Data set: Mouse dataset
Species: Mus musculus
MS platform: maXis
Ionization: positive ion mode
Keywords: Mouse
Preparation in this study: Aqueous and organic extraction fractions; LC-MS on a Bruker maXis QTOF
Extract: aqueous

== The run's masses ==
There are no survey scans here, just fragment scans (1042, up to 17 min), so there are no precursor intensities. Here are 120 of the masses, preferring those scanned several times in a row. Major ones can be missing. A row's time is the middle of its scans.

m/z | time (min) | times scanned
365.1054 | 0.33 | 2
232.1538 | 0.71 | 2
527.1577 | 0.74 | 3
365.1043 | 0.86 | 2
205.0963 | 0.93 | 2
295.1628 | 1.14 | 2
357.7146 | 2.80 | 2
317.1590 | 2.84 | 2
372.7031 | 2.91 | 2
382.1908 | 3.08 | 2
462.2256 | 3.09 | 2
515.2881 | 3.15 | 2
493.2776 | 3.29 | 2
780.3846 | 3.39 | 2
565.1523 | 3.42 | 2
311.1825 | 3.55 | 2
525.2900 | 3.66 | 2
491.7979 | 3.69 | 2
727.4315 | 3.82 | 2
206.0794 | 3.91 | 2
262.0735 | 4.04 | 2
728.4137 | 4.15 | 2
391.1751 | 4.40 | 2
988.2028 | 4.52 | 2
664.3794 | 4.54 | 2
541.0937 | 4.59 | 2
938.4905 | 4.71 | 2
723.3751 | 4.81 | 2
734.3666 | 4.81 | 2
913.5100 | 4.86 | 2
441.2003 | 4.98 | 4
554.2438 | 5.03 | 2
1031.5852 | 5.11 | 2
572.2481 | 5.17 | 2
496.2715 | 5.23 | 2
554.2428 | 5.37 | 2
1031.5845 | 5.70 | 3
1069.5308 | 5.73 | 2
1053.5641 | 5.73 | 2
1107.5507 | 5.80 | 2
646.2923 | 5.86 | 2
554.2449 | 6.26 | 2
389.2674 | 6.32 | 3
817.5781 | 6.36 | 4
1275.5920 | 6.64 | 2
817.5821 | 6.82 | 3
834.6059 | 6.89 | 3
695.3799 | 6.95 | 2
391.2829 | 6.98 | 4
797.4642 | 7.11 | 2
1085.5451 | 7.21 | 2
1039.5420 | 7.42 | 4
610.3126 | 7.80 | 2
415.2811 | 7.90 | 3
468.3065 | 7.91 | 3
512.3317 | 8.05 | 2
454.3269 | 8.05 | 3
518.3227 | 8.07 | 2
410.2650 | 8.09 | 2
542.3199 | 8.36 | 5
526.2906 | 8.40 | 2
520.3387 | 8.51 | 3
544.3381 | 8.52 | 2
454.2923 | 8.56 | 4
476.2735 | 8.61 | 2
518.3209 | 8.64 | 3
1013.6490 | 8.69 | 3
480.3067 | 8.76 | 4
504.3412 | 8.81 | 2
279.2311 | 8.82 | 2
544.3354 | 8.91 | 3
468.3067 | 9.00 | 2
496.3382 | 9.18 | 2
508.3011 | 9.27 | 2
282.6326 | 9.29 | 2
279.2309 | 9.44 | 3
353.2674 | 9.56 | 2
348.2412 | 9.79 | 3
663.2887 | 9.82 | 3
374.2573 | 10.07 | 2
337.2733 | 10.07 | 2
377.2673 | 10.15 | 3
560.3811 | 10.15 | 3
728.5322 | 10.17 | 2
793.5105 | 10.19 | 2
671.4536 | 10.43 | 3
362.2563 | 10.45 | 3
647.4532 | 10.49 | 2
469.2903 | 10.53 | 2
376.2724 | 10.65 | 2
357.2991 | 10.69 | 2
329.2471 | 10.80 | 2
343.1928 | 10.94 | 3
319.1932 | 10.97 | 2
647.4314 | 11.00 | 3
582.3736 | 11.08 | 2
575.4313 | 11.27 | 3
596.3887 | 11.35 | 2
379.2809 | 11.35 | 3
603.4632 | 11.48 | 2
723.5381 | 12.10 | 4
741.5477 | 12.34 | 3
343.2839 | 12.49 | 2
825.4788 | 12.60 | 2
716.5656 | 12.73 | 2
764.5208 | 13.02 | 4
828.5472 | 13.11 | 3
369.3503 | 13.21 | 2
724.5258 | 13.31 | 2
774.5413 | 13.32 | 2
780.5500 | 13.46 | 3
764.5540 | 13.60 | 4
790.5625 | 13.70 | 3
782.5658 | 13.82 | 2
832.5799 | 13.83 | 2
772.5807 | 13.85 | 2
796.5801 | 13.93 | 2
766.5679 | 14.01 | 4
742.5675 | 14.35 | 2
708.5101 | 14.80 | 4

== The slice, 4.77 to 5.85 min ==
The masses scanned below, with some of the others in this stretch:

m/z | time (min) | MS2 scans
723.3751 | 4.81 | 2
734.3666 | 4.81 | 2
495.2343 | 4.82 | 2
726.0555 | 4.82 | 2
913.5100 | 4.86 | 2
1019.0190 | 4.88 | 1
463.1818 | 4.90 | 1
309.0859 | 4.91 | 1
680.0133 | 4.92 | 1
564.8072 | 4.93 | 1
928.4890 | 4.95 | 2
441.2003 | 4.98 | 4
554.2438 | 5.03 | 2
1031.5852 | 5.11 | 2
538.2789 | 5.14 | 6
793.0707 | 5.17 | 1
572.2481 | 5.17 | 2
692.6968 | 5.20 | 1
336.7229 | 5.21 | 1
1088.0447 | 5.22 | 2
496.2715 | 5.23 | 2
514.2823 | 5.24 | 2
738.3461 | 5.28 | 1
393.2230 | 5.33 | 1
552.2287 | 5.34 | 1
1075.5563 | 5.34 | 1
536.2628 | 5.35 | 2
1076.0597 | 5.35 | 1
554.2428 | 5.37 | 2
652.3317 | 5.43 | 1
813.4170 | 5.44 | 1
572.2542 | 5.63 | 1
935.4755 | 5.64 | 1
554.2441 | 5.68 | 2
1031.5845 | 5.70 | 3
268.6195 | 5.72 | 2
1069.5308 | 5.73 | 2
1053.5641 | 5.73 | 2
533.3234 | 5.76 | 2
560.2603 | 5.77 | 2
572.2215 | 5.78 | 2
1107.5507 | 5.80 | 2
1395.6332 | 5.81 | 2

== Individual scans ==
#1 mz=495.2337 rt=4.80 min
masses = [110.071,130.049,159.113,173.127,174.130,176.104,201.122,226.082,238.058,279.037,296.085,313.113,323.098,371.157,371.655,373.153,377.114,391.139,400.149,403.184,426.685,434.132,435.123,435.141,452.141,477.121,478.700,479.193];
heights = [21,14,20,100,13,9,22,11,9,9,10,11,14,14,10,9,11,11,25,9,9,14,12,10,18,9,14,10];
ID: By mass alone: 130.049 C5H8NO3+. Formula: undetermined. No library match.

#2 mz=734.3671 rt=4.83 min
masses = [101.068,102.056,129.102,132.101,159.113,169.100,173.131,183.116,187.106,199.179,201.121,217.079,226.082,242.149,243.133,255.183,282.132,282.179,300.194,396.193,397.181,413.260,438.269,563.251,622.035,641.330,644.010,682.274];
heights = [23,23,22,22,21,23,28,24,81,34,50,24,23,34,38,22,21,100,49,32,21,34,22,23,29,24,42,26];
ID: By mass alone: 102.056 C4H8NO2+. Formula: undetermined. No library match.

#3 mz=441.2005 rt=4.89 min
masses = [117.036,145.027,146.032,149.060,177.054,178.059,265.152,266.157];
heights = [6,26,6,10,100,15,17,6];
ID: Likely Diferuloyl putrescine, COc1cc(C=CC(=O)NCCCCNC(=O)C=Cc2ccc(O)c(OC)c2)ccc1O (C24H28N2O6, [M+H]+). (p = 0.79).
Possible structures for C24H28N2O6 [M+H]+ (probability):
Diferuloyl putrescine, COc1cc(C=CC(=O)NCCCCNC(=O)C=Cc2ccc(O)c(OC)c2)ccc1O (0.79)
none of these (0.21)
Peaks:
145.027 C9H5O2+
149.060 C9H9O2+ from *C=Cc1ccc(O)c(OC)c1
177.054 C10H9O3+ feruloyl acylium
265.152 C14H21N2O3+ from *NCCCCNC(=O)C=Cc1ccc(O)c(OC)c1

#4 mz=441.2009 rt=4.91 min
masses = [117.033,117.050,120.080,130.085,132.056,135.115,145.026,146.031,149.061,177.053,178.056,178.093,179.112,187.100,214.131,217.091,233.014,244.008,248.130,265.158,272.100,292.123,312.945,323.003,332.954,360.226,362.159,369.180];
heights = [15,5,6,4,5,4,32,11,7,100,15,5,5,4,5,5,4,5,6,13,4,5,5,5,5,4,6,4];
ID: [M+H]+ of C24H28N2O6; best candidate, uncertain: Diferuloyl putrescine, COc1cc(C=CC(=O)NCCCCNC(=O)C=Cc2ccc(O)c(OC)c2)ccc1O. (p = 0.55).
Possible structures for C24H28N2O6 [M+H]+ (probability):
Diferuloyl putrescine, COc1cc(C=CC(=O)NCCCCNC(=O)C=Cc2ccc(O)c(OC)c2)ccc1O (0.55)
COc1cc(C=CC(=O)N(CCCCN)C(=O)C=Cc2ccc(O)c(OC)c2)ccc1O (0.06)
none of these (0.39)
Peaks:
117.033 C8H5O+
120.080 C8H10N+
130.085 C6H12NO2+
135.115 C10H15+
177.053 C10H9O3+
265.158 C19H21O+
362.159 C19H24NO6+ (C5H5N lost)
369.180 C21H25N2O4+ (C3H4O2 lost)

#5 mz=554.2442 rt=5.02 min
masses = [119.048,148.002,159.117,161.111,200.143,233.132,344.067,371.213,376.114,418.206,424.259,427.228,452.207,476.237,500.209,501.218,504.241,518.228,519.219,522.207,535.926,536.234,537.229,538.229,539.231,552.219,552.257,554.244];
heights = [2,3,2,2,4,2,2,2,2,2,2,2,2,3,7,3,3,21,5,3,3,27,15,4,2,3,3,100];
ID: Losses from the precursor: H2O to 536.234. By mass alone: 159.117 C12H15+. Formula: undetermined. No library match.

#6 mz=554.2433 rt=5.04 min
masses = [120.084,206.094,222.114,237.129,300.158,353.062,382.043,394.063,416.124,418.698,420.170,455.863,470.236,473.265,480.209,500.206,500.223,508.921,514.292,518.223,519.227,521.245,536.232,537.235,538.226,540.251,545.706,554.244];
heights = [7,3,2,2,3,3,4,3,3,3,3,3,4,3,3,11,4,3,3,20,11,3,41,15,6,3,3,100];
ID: Losses from the precursor: H2O to 536.232, 2 H2O to 518.223. Formula: undetermined. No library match.

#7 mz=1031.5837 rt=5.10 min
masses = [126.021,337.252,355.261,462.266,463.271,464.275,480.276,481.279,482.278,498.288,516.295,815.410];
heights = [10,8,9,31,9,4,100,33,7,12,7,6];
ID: Ion formula C52H91N2O14S2+; adduct and structure open. (p = 1.00).
Peaks:
126.021 C2H8NO3S+
355.261 C24H35O2+

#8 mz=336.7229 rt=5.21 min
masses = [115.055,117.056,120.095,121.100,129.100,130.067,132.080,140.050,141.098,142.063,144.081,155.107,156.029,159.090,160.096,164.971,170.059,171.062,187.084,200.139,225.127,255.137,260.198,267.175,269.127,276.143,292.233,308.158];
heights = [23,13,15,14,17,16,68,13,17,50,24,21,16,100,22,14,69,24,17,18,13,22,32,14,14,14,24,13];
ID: By mass alone: 132.080 C9H10N+, 121.100 C9H13+, 115.055 C9H7+. Formula: undetermined. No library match.

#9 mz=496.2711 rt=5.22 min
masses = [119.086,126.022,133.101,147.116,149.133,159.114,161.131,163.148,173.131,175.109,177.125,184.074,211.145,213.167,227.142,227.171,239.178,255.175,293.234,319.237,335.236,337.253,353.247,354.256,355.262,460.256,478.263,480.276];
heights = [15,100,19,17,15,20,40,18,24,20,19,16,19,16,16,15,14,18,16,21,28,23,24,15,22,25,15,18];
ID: Ion formula C26H42NO6S+; adduct and structure open. (p = 0.95).
Peaks:
126.022 C2H8NO3S+
133.101 C10H13+
147.116 C11H15+
149.133 C11H17+
161.131 C12H17+
163.148 C12H19+
173.131 C13H17+
213.167 C13H25S+
227.142 C16H19O+
239.178 C18H23+
255.175 C15H27OS+
293.234 C18H31NO2+•
335.236 C24H31O+
353.247 C24H33O2+
355.262 C24H35O2+
478.263 C26H40NO5S+ (H2O lost)

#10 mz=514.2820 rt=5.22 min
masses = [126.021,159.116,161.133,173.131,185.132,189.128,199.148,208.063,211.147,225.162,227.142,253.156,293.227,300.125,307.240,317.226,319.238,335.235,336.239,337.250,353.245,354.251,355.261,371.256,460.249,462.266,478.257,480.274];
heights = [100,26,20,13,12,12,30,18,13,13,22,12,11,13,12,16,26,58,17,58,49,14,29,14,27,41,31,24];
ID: Level 3: related to the [M+H]+ ion of taurohyocholic acid, CC(CCC(=O)NCCS(=O)(=O)O)C1CCC2C3C(O)C(O)C4CC(O)CCC4(C)C3CCC12C, with -H2 (-2.0157 Da). That gives C26H43NO7S ([M+H]+). The scaffold is a hypothesis.
Peaks:
126.021 C2H8NO3S+
159.116 C12H15+
161.133 C12H17+
173.131 C13H17+
185.132 C14H17+
189.128 C13H17O+
199.148 C15H19+
208.063 C7H14NO4S+
211.147 C16H19+
225.162 C17H21+
227.142 C16H19O+
293.227 C19H33S+
300.125 C14H22NO4S+
307.240 C23H31+
317.226 C24H29+
335.235 C24H31O+
337.250 C24H33O+
353.245 C24H33O2+
355.261 C24H35O2+
460.249 C26H38NO4S+ (3 H2O lost)

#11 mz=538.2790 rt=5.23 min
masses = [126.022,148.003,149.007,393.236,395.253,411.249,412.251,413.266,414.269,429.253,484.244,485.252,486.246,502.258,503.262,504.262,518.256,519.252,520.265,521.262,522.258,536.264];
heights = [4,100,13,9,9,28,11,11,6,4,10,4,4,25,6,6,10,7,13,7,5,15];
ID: C26H45NNaO7S+; most likely C26H45NO7S as [M+Na]+. No structure assigned. (p = 0.94).
Possible structures for C26H45NO7S [M+Na]+ (probability):
taurohyocholic acid, CC(CCC(=O)NCCS(=O)(=O)O)C1CCC2C3C(O)C(O)C4CC(O)CCC4(C)C3CCC12C (0.16)
Taurocholic acid, CC(CCC(=O)NCCS(=O)(=O)O)C1CCC2C3C(O)CC4CC(O)CCC4(C)C3CC(O)C12C (0.12)
CC(CCC(=O)NCCS(=O)(=O)O)C1CCC2C3CC(O)C4CC(O)CCC4(C)C3CC(O)C12C (0.04)
CC(CCC(=O)NCCS(=O)(=O)O)C1CCC2C3C(O)CC4CC(O)CCC4(C)C3C(O)CC12C (0.03)
none of these (0.65)
Peaks:
126.022 C2H8NO3S+
486.246 C22H41NNaO7S+ (C4H4 lost)
520.265 C26H43NNaO6S+ (H2O lost)

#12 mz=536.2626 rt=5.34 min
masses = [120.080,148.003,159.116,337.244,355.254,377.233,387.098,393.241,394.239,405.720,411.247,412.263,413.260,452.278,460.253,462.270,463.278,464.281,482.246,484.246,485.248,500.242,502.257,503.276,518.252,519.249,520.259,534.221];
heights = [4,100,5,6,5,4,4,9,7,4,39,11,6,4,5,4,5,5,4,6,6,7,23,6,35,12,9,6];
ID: C26H43NNaO7S+; most likely C26H43NO7S as [M+Na]+. No structure assigned. (p = 0.95).
Possible structures for C26H43NO7S [M+Na]+ (probability):
CC(CCC(=O)NCCS(=O)(=O)O)C1CCC2C3C(O)C(=O)C4CC(O)CCC4(C)C3CCC12C (in silico) (0.06)
CC(CCC(=O)NCCS(=O)(=O)O)C1CCC2C3C(O)CC4CC(O)CCC4(C)C3CC(=O)C12C (0.06)
CC(CCC(=O)NCCS(=O)(=O)O)C1CCC2C3CC(=O)C4CC(O)C(O)CC4(C)C3CCC12C (in silico) (0.03)
none of these (0.85)
Peaks:
120.080 C8H10N+
159.116 C12H15+
411.247 C24H36NaO4+
460.253 C26H38NO4S+
518.252 C26H41NNaO6S+ (H2O lost)

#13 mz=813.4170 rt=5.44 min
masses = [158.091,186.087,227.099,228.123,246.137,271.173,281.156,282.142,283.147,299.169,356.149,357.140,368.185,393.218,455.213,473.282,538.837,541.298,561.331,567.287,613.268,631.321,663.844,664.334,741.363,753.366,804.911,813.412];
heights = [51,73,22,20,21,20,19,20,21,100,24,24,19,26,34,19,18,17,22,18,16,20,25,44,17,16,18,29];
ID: By mass alone: 158.091 C6H12N3O2+. Formula: undetermined. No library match.

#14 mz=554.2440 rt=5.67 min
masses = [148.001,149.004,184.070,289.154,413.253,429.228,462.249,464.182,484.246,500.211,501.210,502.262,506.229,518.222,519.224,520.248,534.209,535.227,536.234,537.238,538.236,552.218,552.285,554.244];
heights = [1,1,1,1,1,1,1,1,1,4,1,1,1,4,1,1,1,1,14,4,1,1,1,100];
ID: Losses from the precursor: H2O to 536.234, 2 H2O to 518.222, 3 H2O to 500.211. Formula: undetermined. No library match.

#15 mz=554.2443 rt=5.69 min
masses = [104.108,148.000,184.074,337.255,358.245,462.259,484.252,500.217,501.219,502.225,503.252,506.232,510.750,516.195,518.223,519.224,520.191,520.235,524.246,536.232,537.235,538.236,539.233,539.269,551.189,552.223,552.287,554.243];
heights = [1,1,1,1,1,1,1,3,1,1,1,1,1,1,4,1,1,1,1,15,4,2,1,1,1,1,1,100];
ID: Losses from the precursor: H2O to 536.232, 2 H2O to 518.223. Formula: undetermined. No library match.

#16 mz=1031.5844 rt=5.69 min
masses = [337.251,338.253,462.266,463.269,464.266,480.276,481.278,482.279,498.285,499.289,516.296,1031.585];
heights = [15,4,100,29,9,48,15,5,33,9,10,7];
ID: Ion formula C52H91N2O14S2+; adduct and structure open. (p = 1.00)

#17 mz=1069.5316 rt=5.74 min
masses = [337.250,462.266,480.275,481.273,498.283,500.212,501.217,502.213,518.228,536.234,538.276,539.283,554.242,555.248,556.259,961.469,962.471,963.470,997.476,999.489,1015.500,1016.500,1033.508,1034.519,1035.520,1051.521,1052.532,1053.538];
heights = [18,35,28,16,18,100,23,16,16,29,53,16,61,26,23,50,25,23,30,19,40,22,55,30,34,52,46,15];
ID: Losses from the precursor: H2O to 1051.521, 2 H2O to 1033.508, 3 H2O to 1015.500. Formula: undetermined. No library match.

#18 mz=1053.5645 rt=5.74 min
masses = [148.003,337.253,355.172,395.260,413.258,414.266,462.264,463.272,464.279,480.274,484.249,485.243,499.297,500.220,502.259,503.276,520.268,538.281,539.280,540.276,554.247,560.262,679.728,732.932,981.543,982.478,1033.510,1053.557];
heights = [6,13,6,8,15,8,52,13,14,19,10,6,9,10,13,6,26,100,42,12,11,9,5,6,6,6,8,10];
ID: Ion formula C52H90N2NaO14S2+; adduct and structure open. Some main peaks are unassigned, so the spectrum may be mixed.

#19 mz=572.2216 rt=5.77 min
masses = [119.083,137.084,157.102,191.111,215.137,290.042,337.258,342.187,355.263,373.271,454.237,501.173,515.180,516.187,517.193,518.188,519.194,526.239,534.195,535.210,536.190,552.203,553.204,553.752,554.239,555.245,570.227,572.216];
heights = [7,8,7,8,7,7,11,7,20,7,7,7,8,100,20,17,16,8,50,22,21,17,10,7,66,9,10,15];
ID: Losses from the precursor: 3 H2O to 518.188. By mass alone: 157.102 C12H13+. Formula: undetermined. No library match.

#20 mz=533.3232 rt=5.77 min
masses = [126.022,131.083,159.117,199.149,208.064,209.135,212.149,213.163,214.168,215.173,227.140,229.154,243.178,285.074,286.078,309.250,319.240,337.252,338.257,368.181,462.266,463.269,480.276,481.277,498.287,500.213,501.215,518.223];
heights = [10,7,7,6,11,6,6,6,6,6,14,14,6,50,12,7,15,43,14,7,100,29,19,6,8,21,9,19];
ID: [M+NH4]+ of C26H45NO7S: Taurocholic acid, CC(CCC(=O)NCCS(=O)(=O)O)C1CCC2C3C(O)CC4CC(O)CCC4(C)C3CC(O)C12C, or an isomer much like it. (p = 0.97). Likely class: Steroids and steroid derivatives.
Possible structures for C26H45NO7S [M+NH4]+ (probability):
Taurocholic acid, CC(CCC(=O)NCCS(=O)(=O)O)C1CCC2C3C(O)CC4CC(O)CCC4(C)C3CC(O)C12C (0.48)
CC(CCC(=O)NCCS(=O)(=O)O)C1CCC2C3(O)CCC4CC(O)CCC4(C)C3CC(O)C12C (0.13)
CC1CC(O)CC2CC(O)C3C(CC(O)C4(C)C(C(C)CCC(=O)NCCS(=O)(=O)O)CCC34)C12 (0.05)
CC(CCC(=O)NCCS(=O)(=O)O)C1CCC2C3C(O)CC4CC(O)CCC4(C)C3(O)CCC12C (0.04)
none of these (0.30)
Peaks:
126.022 C2H8NO3S+
159.117 C12H15+
199.149 C15H19+
208.064 C7H14NO4S+
209.135 C13H21S+
213.163 C16H21+
215.173 C11H23N2O2+
227.140 C11H19N2O3+
229.154 C11H21N2O3+
243.178 C14H27OS+
462.266 C26H40NO4S+
480.276 C26H42NO5S+ (2 H2O + NH3 lost)
498.287 C26H44NO6S+ (H2O + NH3 lost)

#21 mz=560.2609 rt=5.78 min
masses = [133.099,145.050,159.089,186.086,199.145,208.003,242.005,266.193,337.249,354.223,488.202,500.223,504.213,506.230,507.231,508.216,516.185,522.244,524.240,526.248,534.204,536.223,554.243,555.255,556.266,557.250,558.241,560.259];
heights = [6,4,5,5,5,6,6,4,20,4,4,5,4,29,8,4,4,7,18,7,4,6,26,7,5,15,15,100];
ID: Comes out with scan 20, and the two masses fit one molecule, C26H45NO7S, as [M+NH4]+ there and [M+2Na-H]+ here. Going by this scan only: Losses from the precursor: 2 H2O to 524.240, 3 H2O to 506.230. Formula: undetermined. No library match.

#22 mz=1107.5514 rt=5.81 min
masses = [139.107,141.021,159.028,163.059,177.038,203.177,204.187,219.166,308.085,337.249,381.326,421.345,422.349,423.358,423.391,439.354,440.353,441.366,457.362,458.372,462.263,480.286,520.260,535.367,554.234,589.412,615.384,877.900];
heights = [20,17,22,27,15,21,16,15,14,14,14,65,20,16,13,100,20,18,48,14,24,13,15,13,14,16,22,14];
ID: Tentatively Soyasaponin A2, CC1(C)CC2C3=CCC4C5(C)CCC(OC6OC(C(=O)O)C(O)C(O)C6OC6OC(CO)C(O)C(O)C6O)C(C)(CO)C5CCC4(C)C3(C)CCC2(C)C(OC2OCC(O)C(OC3OC(CO)C(O)C(O)C3O)C2O)C1O or a related isomer (C53H86O24, [M+H]+).

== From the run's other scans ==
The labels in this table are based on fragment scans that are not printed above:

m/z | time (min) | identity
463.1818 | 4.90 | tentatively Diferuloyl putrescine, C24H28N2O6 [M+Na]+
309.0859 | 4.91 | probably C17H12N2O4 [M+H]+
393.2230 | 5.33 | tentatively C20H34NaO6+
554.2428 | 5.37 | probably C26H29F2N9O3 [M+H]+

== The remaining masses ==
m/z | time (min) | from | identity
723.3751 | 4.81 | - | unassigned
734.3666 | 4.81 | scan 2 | unassigned
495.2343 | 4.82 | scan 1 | unassigned
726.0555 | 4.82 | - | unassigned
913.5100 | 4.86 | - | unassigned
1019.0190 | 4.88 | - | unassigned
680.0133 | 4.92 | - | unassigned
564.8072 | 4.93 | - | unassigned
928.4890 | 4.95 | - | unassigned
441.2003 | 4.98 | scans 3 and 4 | likely Diferuloyl putrescine, C24H28N2O6 [M+H]+
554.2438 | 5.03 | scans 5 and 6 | unassigned
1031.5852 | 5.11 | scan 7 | C52H91N2O14S2+
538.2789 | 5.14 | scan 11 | probably C26H45NO7S [M+Na]+
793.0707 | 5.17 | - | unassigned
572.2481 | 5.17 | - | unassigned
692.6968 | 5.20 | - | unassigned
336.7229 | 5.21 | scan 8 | unassigned
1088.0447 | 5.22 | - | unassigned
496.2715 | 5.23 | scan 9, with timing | probably [M+H-H2O]+ of the molecule that gives 514.2823 (C26H43NO7S)
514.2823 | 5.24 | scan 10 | probably C26H43NO7S [M+H]+
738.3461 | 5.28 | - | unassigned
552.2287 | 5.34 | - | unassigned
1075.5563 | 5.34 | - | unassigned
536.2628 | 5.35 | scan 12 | probably C26H43NO7S [M+Na]+
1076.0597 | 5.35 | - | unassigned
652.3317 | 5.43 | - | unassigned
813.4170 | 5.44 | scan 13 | unassigned
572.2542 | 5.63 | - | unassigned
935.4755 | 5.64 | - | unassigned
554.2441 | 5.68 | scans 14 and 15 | unassigned
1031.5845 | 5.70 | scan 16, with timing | probably [2M+H]+ of the molecule that gives 533.3234 (Taurocholic acid or an isomer)
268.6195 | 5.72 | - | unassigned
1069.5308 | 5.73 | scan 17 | unassigned
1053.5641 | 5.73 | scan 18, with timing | probably [2M+Na]+ of the molecule that gives 533.3234 (Taurocholic acid or an isomer)
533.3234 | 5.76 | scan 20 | Taurocholic acid or an isomer, C26H45NO7S [M+NH4]+
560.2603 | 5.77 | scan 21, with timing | probably [M+2Na-H]+ of the molecule that gives 533.3234 (Taurocholic acid or an isomer)
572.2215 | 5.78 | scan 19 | unassigned
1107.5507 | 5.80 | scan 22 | tentatively Soyasaponin A2 or an isomer, C53H86O24 [M+H]+
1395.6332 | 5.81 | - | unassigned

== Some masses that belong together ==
- At 5.24 min, 2 masses probably come from one molecule, C26H43NO7S: 514.2823 [M+H]+ and 496.2715 [M+H-H2O]+.
- At 5.76 min, 4 masses probably come from one molecule, Taurocholic acid or an isomer (C26H45NO7S): 533.3234 [M+NH4]+, 560.2603 [M+2Na-H]+, 1031.5845 [2M+H]+ and 1053.5641 [2M+Na]+.